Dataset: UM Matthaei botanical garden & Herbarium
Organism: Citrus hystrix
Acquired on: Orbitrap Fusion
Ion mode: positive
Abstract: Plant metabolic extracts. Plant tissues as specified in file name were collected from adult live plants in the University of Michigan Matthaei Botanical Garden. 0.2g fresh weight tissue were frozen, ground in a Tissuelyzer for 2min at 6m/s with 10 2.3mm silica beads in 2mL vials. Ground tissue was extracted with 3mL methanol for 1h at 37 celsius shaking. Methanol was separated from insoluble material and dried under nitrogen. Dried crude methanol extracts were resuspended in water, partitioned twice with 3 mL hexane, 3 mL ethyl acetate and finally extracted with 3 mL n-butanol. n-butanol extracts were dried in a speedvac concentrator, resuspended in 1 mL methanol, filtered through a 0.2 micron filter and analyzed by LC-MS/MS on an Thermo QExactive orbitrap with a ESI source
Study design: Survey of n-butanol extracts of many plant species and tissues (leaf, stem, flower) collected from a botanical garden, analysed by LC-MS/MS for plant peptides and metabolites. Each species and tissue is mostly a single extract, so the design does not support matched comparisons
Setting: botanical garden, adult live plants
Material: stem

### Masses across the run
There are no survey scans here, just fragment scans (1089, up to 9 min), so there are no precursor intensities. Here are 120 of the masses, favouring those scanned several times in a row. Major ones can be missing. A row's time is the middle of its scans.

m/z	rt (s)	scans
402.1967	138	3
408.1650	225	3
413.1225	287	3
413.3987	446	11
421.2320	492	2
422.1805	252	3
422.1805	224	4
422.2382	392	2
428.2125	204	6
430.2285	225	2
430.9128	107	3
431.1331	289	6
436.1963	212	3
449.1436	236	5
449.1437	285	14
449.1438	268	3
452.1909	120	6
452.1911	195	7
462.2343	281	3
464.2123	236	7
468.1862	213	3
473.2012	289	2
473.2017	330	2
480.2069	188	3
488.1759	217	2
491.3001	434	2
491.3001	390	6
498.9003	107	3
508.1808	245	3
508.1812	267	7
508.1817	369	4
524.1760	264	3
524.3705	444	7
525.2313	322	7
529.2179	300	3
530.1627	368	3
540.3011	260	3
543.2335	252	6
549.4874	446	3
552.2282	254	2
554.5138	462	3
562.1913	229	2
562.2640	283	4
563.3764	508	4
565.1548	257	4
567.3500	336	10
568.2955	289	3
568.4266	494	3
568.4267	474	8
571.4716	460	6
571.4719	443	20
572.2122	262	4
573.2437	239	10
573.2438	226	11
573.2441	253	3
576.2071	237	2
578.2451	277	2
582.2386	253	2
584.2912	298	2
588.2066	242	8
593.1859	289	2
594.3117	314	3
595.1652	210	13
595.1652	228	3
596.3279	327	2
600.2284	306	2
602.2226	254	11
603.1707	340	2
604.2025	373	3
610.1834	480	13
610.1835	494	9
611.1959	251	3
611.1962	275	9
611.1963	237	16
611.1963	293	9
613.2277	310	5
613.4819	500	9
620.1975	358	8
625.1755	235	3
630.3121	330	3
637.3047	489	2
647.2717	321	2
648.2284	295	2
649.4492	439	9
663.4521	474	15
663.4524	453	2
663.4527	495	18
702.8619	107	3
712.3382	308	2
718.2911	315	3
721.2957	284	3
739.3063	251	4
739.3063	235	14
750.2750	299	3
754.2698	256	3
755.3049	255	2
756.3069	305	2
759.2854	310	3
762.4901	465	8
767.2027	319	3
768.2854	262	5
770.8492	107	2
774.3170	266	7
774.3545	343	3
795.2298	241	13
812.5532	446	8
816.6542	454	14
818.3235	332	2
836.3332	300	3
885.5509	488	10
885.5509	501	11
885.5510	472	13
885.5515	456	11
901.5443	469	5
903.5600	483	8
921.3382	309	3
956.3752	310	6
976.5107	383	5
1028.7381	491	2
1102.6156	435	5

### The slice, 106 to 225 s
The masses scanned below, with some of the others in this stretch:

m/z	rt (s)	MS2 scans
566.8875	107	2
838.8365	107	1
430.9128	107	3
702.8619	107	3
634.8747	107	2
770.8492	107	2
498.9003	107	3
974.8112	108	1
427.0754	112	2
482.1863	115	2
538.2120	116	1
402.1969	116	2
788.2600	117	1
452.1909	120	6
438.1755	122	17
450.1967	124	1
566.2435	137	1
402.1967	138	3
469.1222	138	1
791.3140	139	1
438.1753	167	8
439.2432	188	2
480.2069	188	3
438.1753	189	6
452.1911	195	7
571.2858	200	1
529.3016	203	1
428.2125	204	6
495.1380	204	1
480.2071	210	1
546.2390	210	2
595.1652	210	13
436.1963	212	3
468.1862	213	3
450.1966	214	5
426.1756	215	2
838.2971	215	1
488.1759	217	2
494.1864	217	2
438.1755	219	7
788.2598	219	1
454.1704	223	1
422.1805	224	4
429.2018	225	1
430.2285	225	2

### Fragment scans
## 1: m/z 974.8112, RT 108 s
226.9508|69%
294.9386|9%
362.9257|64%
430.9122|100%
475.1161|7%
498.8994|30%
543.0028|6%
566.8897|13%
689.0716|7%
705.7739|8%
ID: Reads as salt cluster ion. Confidence 0.65.

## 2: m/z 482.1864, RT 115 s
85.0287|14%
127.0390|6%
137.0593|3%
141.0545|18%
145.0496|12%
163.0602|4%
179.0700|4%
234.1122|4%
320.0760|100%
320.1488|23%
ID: The ion is C19H32NO13+. A better scan would help confirm this.

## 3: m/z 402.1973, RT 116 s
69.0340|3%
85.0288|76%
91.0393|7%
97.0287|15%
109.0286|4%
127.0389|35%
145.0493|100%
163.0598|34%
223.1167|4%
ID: Assigned product ions: 145.0493 C6H9O4+, 85.0288 C4H5O2+. [M+NH4]+ of C15H28O11; a weak lead is CCCOC1OC(CO)C(OC2OC(CO)C(O)C(O)C2O)C(O)C1O or something close to it. Confidence 0.52. Likely class: Organooxygen compounds.
Possible structures for C15H28O11 [M+NH4]+ (probability):
  CCCOC1OC(CO)C(OC2OC(CO)C(O)C(O)C2O)C(O)C1O 12%
  CCCOC1OC(COC2OC(CO)C(O)C(O)C2O)C(O)C(O)C1O 11%
  none of these 77%

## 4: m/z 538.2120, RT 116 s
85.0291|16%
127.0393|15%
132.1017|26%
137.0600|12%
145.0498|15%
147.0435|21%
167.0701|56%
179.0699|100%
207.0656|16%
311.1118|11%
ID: Assigned ions: 207.0656 C11H11O4+, 179.0699 C10H11O3+, 167.0701 C9H11O3+, 147.0435 C9H7O2+. The ion is C22H36NO14+. Confidence 1.00.

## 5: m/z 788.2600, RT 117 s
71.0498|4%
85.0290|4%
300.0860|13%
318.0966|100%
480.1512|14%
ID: Fragment formulas: 480.1512 C22H26NO11+, 318.0966 C16H16NO6+, 300.0860 C16H14NO5+. C34H46NO20+; most likely C34H45NO20 as [M+H]+. No structure assigned. Confidence 0.78.

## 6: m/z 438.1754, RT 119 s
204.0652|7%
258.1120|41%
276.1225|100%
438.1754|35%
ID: Fragment formulas: 276.1225 C15H18NO4+, 258.1120 C15H16NO3+, 204.0652 C11H10NO3+. The ion is C21H28NO9+. Confidence 1.00. Likely class: Quinolines and derivatives.

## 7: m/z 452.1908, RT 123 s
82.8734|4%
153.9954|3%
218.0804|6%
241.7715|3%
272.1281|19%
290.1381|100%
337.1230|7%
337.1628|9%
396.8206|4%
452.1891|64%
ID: Peaks explained: 290.1381 C16H20NO4+, 272.1281 C16H18NO3+, 218.0804 C12H12NO3+. C22H30NO9+; most likely C22H29NO9 as [M+H]+. No structure assigned. Confidence 0.91.

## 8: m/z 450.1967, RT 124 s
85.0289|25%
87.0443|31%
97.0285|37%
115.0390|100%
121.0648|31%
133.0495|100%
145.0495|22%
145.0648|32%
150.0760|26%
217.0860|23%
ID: Fragment formulas: 145.0648 C10H9O+, 133.0495 C5H9O4+, 121.0648 C8H9O+, 115.0390 C5H7O3+, 97.0285 C5H5O2+, 87.0443 C4H7O2+. The ion is C19H32NO11+. Confidence 1.00. Likely class: Phenols.

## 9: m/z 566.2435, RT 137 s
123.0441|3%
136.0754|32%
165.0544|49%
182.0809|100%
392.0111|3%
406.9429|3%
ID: The ion is C24H40NO14+. Confidence 0.92. Likely class: Prenol lipids. A better scan would help confirm this.

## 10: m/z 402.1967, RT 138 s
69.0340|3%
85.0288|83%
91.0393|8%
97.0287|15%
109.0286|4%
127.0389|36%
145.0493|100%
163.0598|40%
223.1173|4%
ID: [M+NH4]+ of C15H28O11; a weak lead is CCCOC1OC(CO)C(OC2OC(CO)C(O)C(O)C2O)C(O)C1O or something close to it. Confidence 0.52. Likely class: Organooxygen compounds.
Possible structures for C15H28O11 [M+NH4]+ (probability):
  CCCOC1OC(CO)C(OC2OC(CO)C(O)C(O)C2O)C(O)C1O 12%
  CCCOC1OC(COC2OC(CO)C(O)C(O)C2O)C(O)C(O)C1O 11%
  none of these 77%

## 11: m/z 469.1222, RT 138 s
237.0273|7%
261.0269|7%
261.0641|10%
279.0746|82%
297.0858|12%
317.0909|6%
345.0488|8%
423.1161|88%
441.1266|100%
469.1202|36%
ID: Losses from the precursor: CO to 441.1266, CH2O2 to 423.1161. Formula candidates: C15H25N4O11S+ 0.18. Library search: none.

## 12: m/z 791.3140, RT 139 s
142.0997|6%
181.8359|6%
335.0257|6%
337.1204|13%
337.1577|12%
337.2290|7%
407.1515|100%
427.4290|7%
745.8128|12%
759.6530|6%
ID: Appears at about the same time as scan 10, and the two masses fit one molecule, C15H28O11, as [M+NH4]+ there and [2M+Na]+ here. [2M+Na]+ of C15H28O11; a weak lead is CCCOC1OC(CO)C(OC2OC(CO)C(O)C(O)C2O)C(O)C1O or something close to it. Confidence 0.51. Likely class: Organooxygen compounds. This ion alone may not settle the call.

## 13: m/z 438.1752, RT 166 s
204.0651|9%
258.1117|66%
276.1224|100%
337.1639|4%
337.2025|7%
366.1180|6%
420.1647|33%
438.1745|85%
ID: Assigned ions: 420.1647 C21H26NO8+, 276.1224 C15H18NO4+, 258.1117 C15H16NO3+, 204.0651 C11H10NO3+. C21H28NO9+; most likely C21H27NO9 as [M+H]+. No structure assigned. Confidence 0.93. Likely class: Quinolines and derivatives.

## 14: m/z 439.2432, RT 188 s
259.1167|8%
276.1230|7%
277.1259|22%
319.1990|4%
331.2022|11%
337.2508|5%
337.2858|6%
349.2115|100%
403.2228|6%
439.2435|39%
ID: Fragment formulas: 349.2115 C19H29N2O4+, 331.2022 C19H27N2O3+, 276.1230 C15H18NO4+, 259.1167 C12H19O6+. Best ion formula, uncertain: C22H35N2O7+. Confidence 0.54.

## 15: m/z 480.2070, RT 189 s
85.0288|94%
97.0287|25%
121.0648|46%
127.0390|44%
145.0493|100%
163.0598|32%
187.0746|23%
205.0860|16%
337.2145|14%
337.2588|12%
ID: Assigned product ions: 145.0493 C6H9O4+, 85.0288 C4H5O2+. [M+NH4]+ of C20H30O12; a weak lead is OCC1OC(OCCc2ccc(OC3OC(CO)C(O)C(O)C3O)cc2)C(O)C(O)C1O or something close to it. Confidence 0.50.

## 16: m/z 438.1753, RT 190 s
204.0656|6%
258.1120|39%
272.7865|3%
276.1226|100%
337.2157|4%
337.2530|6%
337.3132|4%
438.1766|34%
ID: Losses from the precursor: C6H10O5 to 276.1226, C6H12O6 to 258.1120. Best ion formula, uncertain: C21H28NO9+. A better scan would help confirm this. Confidence 0.78.

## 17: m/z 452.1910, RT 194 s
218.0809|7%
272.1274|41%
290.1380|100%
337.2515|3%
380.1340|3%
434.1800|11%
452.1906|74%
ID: Assigned ions: 290.1380 C16H20NO4+, 272.1274 C16H18NO3+. The ion is C22H30NO9+. Confidence 0.99.

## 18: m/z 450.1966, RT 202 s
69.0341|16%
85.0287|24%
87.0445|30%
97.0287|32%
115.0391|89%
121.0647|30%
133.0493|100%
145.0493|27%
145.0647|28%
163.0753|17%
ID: Assigned product ions: 133.0493 C5H9O4+, 115.0391 C5H7O3+. [M+NH4]+ of C19H28O11: osmanthuside H, OCC1(O)COC(OCC2OC(OCCc3ccc(O)cc3)C(O)C(O)C2O)C1O, or an isomer much like it. Confidence 0.92. Likely class: Phenols.

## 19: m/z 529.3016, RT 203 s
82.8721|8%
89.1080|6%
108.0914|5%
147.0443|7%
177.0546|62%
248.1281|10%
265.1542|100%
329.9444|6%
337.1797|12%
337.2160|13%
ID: Assigned ions: 337.2160 C23H29O2+, 337.1797 C22H25O3+, 265.1542 C14H21N2O3+, 248.1281 C14H18NO3+, 177.0546 C10H9O3+, 147.0443 C9H7O2+. The ion is C28H41N4O6+. Confidence 0.99. Likely class: Cinnamic acids and derivatives.

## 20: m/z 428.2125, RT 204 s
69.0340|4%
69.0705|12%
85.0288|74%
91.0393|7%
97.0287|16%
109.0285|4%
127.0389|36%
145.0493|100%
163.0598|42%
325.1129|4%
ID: Fragment formulas: 163.0598 C6H11O5+, 145.0493 C6H9O4+, 85.0288 C4H5O2+. C17H34NO11+; most likely C17H30O11 as [M+NH4]+. No structure assigned. Confidence 0.99. Likely class: Fatty Acyls.
Possible structures for C17H30O11 [M+NH4]+ (probability):
  CC(C)=CCOC1OC(COC2OC(CO)C(O)C(O)C2O)C(O)C(O)C1O 27%
  Lentztrehalose B, CC(C)=CCOC1C(CO)OC(OC2OC(CO)C(O)C(O)C2O)C(O)C1O 3%
  none of these 70%

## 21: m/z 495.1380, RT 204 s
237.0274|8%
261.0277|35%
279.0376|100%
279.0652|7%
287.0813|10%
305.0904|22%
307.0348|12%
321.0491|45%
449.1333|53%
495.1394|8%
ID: Losses from the precursor: CH2O2 to 449.1333. No formula scored well. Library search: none.

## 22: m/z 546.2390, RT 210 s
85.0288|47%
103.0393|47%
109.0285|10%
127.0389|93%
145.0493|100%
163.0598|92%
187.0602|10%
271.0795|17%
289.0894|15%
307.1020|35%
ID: C21H40NO15+; most likely C21H36O15 as [M+NH4]+. No structure assigned. Confidence 0.99. Likely class: Saccharolipids.

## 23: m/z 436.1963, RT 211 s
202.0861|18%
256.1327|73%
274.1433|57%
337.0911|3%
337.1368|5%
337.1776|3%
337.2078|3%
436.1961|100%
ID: Peaks explained: 274.1433 C16H20NO3+, 256.1327 C16H18NO2+, 202.0861 C12H12NO2+. The ion is C22H30NO8+. Confidence 0.97.

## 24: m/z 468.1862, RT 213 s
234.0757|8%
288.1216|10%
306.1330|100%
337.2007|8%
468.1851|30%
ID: Assigned product ions: 337.2007 C19H29O5+, 306.1330 C16H20NO5+. The ion is C22H30NO10+. Confidence 0.98. Likely class: Quinolines and derivatives.

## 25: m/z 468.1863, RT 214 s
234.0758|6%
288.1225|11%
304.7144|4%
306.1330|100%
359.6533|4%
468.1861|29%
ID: Fragments: 306.1330 C16H20NO5+, 288.1225 C16H18NO4+, 234.0758 C12H12NO4+. The ion is C22H30NO10+. Confidence 0.98. Likely class: Quinolines and derivatives.

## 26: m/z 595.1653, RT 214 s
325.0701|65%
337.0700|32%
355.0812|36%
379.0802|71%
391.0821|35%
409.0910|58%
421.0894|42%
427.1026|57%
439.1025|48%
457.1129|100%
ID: Assigned ions: 457.1129 C23H21O10+, 427.1026 C22H19O9+, 355.0812 C19H15O7+, 325.0701 C18H13O6+. [M+H]+, C27H30O15, O=c1cc(-c2ccc(O)cc2)oc2c(C3OC(CO)C(O)C(O)C3O)c(O)c(C3OC(CO)C(O)C(O)C3O)c(O)c12, Vicenin 2 [level 2]. (Phenylpropanoids and polyketides > Flavonoids)

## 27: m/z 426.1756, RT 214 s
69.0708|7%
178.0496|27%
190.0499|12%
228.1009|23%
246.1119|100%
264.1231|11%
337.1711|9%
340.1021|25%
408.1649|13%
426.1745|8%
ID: Fragments: 340.1021 C15H18NO8+, 246.1119 C14H16NO3+, 228.1009 C14H14NO2+, 178.0496 C9H8NO3+. C20H28NO9+; most likely C20H27NO9 as [M+H]+. No structure assigned. Confidence 0.89.

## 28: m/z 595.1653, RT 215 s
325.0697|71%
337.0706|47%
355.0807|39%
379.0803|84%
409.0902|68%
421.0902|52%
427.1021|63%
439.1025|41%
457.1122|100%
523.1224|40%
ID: Neutral formula C27H30O15 ([M+H]+); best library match Vicenin 2, SMILES O=c1cc(-c2ccc(O)cc2)oc2c(C3OC(CO)C(O)C(O)C3O)c(O)c(C3OC(CO)C(O)C(O)C3O)c(O)c12. (Flavonoids)

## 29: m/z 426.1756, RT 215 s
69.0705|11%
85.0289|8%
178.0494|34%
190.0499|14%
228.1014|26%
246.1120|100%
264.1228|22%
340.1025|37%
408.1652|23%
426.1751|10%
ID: Losses from the precursor: H2O to 408.1652, C6H10O5 to 264.1228, C6H12O6 to 246.1120. Assigned ions: 340.1025 C15H18NO8+, 246.1120 C14H16NO3+, 178.0494 C9H8NO3+. C20H28NO9+; most likely C20H27NO9 as [M+H]+. No structure assigned. Confidence 0.89.

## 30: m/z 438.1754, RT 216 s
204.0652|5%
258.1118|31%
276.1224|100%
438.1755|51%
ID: Assigned product ions: 276.1224 C15H18NO4+, 258.1118 C15H16NO3+, 204.0652 C11H10NO3+. The ion is C21H28NO9+. Confidence 1.00. Likely class: Quinolines and derivatives.

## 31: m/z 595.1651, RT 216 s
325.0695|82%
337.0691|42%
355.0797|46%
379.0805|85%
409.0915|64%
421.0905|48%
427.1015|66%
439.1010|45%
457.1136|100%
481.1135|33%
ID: Fragments: 457.1136 C23H21O10+, 427.1015 C22H19O9+, 325.0695 C18H13O6+. C27H30O15, seen as [M+H]+. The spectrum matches Vicenin 2, OC1C(O)C(CO)OC(c2c(O)c(C3OC(CO)C(O)C(O)C3O)c(O)c3c(=O)cc(-c4ccc(O)cc4)oc23)C1O (MSI level 2). Alternative with the same formula: 5,7-dihydroxy-3-(4-hydroxyphenyl)-6,8-bis[3,4,5-trihydroxy-6-(hydroxymethyl)oxan-2-yl]chromen-4-one (O=c1c(-c2ccc(O)cc2)coc2c(C3OC(CO)C(O)C(O)C3O)c(O)c(C3OC(CO)C(O)C(O)C3O)c(O)c12). Compound class: Flavonoids.

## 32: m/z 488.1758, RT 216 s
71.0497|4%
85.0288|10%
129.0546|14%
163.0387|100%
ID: Assigned product ions: 163.0387 C9H7O3+, 129.0546 C6H9O3+, 85.0288 C4H5O2+. C21H30NO12+; most likely C21H26O12 as [M+NH4]+. No structure assigned. Confidence 1.00. Likely class: Coumarins and derivatives.
Possible structures for C21H26O12 [M+NH4]+ (probability):
  CC1OC(OCC2OC(Oc3ccc4ccc(=O)oc4c3)C(O)C(O)C2O)C(O)C(O)C1O 13%
  CC1OC(OC2C(Oc3ccc4ccc(=O)oc4c3)OC(CO)C(O)C2O)C(O)C(O)C1O 10%
  none of these 77%

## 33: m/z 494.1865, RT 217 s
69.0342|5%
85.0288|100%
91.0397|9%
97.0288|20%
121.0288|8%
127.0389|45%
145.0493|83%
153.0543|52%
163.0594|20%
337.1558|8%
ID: C20H32NO13+; most likely C20H28O13 as [M+NH4]+. No structure assigned. Confidence 1.00.
Possible structures for C20H28O13 [M+NH4]+ (probability):
  COC(=O)c1ccc(OC2OC(CO)C(O)C(O)C2OC2OC(CO)C(O)C(O)C2O)cc1 9%
  COC(=O)c1ccc(OC2OC(CO)C(OC3OC(CO)C(O)C(O)C3O)C(O)C2O)cc1 7%
  COC(=O)c1ccccc1OC1OC(COC2OC(CO)C(O)C(O)C2O)C(O)C(O)C1O (in silico) 7%
  COC(=O)c1ccccc1OC1OC(CO)C(O)C(O)C1OC1OC(CO)C(O)C(O)C1O 4%
  COC(=O)c1ccccc1OC1OC(CO)C(OC2OC(CO)C(O)C(O)C2O)C(O)C1O 3%
  none of these 70%

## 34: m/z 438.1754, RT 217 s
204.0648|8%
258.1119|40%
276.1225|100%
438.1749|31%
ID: Fragment formulas: 276.1225 C15H18NO4+, 258.1119 C15H16NO3+, 204.0648 C11H10NO3+. The ion is C21H28NO9+. Confidence 1.00. Likely class: Quinolines and derivatives.

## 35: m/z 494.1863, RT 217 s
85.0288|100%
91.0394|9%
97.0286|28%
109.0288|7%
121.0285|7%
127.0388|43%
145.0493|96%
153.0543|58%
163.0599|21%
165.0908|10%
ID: Fragment formulas: 145.0493 C6H9O4+, 85.0288 C4H5O2+. C20H32NO13+; most likely C20H28O13 as [M+NH4]+. No structure assigned. Confidence 1.00.
Possible structures for C20H28O13 [M+NH4]+ (probability):
  COC(=O)c1ccc(OC2OC(CO)C(O)C(O)C2OC2OC(CO)C(O)C(O)C2O)cc1 9%
  COC(=O)c1ccc(OC2OC(CO)C(OC3OC(CO)C(O)C(O)C3O)C(O)C2O)cc1 7%
  COC(=O)c1ccccc1OC1OC(COC2OC(CO)C(O)C(O)C2O)C(O)C(O)C1O (in silico) 7%
  COC(=O)c1ccccc1OC1OC(CO)C(O)C(O)C1OC1OC(CO)C(O)C(O)C1O 4%
  COC(=O)c1ccccc1OC1OC(CO)C(OC2OC(CO)C(O)C(O)C2O)C(O)C1O 3%
  none of these 70%

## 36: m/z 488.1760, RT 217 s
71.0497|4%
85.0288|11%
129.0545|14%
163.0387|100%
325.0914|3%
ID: Assigned product ions: 163.0387 C9H7O3+, 129.0545 C6H9O3+, 85.0288 C4H5O2+. C21H30NO12+; most likely C21H26O12 as [M+NH4]+. No structure assigned. Confidence 1.00. Likely class: Coumarins and derivatives.
Possible structures for C21H26O12 [M+NH4]+ (probability):
  CC1OC(OCC2OC(Oc3ccc4ccc(=O)oc4c3)C(O)C(O)C2O)C(O)C(O)C1O 13%
  CC1OC(OC2C(Oc3ccc4ccc(=O)oc4c3)OC(CO)C(O)C2O)C(O)C(O)C1O 10%
  none of these 77%

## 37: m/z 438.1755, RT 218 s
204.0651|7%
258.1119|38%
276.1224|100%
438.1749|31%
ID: Assigned ions: 276.1224 C15H18NO4+, 258.1119 C15H16NO3+, 204.0651 C11H10NO3+. The ion is C21H28NO9+. Confidence 1.00. Likely class: Quinolines and derivatives.

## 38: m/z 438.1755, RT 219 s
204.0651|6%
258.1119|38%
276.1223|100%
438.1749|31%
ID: Assigned ions: 276.1223 C15H18NO4+, 258.1119 C15H16NO3+, 204.0651 C11H10NO3+. The ion is C21H28NO9+. Confidence 1.00. Likely class: Quinolines and derivatives.

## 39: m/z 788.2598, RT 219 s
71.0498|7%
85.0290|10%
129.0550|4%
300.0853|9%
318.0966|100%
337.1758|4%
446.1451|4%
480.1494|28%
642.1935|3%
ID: Peaks explained: 480.1494 C22H26NO11+, 318.0966 C16H16NO6+, 85.0290 C4H5O2+. C34H46NO20+; most likely C34H45NO20 as [M+H]+. No structure assigned. Confidence 0.77.

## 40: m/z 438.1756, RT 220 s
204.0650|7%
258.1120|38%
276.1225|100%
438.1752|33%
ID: Assigned product ions: 276.1225 C15H18NO4+, 258.1120 C15H16NO3+, 204.0650 C11H10NO3+. The ion is C21H28NO9+. Confidence 1.00. Likely class: Quinolines and derivatives.

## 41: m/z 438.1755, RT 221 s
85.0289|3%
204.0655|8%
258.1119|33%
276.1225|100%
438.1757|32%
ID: Peaks explained: 276.1225 C15H18NO4+, 258.1119 C15H16NO3+. C21H28NO9+; most likely C21H27NO9 as [M+H]+. No structure assigned. Confidence 0.96. Likely class: Quinolines and derivatives.

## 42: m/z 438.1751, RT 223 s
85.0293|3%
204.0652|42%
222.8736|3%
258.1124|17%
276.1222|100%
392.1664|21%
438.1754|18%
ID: Peaks explained: 276.1222 C15H18NO4+, 204.0652 C11H10NO3+. C21H28NO9+; most likely C21H27NO9 as [M+H]+. No structure assigned. Confidence 0.94. Likely class: Quinolines and derivatives.

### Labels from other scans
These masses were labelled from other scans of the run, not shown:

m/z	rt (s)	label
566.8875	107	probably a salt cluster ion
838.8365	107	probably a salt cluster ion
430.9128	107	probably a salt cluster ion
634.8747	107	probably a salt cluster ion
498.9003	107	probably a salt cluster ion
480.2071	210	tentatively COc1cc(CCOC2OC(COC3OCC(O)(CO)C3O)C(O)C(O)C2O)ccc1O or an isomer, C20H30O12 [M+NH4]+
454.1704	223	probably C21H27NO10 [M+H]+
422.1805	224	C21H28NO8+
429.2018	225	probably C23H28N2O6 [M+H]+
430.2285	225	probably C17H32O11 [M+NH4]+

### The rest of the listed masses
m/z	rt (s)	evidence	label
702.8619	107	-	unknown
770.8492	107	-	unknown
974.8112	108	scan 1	probably a salt cluster ion
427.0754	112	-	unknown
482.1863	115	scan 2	probably C19H32NO13+
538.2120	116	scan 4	C22H36NO14+
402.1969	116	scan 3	tentatively CCCOC1OC(CO)C(OC2OC(CO)C(O)C(O)C2O)C(O)C1O or an isomer, C15H28O11 [M+NH4]+
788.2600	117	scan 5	probably C34H45NO20 [M+H]+
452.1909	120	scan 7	probably C22H29NO9 [M+H]+
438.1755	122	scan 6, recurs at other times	C21H28NO9+ (perhaps background, or a peak's tail)
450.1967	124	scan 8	C19H32NO11+
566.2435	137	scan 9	probably C24H40NO14+
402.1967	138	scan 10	tentatively CCCOC1OC(CO)C(OC2OC(CO)C(O)C(O)C2O)C(O)C1O or an isomer, C15H28O11 [M+NH4]+
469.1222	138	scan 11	unknown
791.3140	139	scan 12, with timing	probably [2M+Na]+ of the molecule that gives 402.1967 (tentatively CCCOC1OC(CO)C(OC2OC(CO)C(O)C(O)C2O)C(O)C1O or an isomer)
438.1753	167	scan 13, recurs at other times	probably C21H27NO9 [M+H]+ (perhaps background, or a peak's tail)
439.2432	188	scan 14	tentatively C22H35N2O7+
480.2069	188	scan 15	tentatively OCC1OC(OCCc2ccc(OC3OC(CO)C(O)C(O)C3O)cc2)C(O)C(O)C1O or an isomer, C20H30O12 [M+NH4]+
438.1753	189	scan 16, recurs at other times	tentatively C21H28NO9+ (perhaps background, or a peak's tail)
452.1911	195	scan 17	C22H30NO9+
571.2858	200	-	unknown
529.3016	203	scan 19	C28H41N4O6+
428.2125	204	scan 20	probably C17H30O11 [M+NH4]+
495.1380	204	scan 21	unknown
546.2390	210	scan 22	probably C21H36O15 [M+NH4]+
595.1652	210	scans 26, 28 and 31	putatively Vicenin 2, C27H30O15 [M+H]+
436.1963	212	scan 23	C22H30NO8+
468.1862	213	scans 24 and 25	C22H30NO10+
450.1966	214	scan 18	osmanthuside H or an isomer, C19H28O11 [M+NH4]+
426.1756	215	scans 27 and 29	probably C20H27NO9 [M+H]+
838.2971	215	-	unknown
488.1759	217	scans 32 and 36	probably C21H26O12 [M+NH4]+
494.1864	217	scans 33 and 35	probably C20H28O13 [M+NH4]+
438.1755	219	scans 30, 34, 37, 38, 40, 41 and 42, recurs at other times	probably C21H27NO9 [M+H]+ (perhaps background, or a peak's tail)
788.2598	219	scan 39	probably C34H45NO20 [M+H]+

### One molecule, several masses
- At 138 s, 2 masses probably come from one molecule, tentatively CCCOC1OC(CO)C(OC2OC(CO)C(O)C(O)C2O)C(O)C1O or an isomer (C15H28O11): 402.1967 [M+NH4]+ and 791.3140 [2M+Na]+.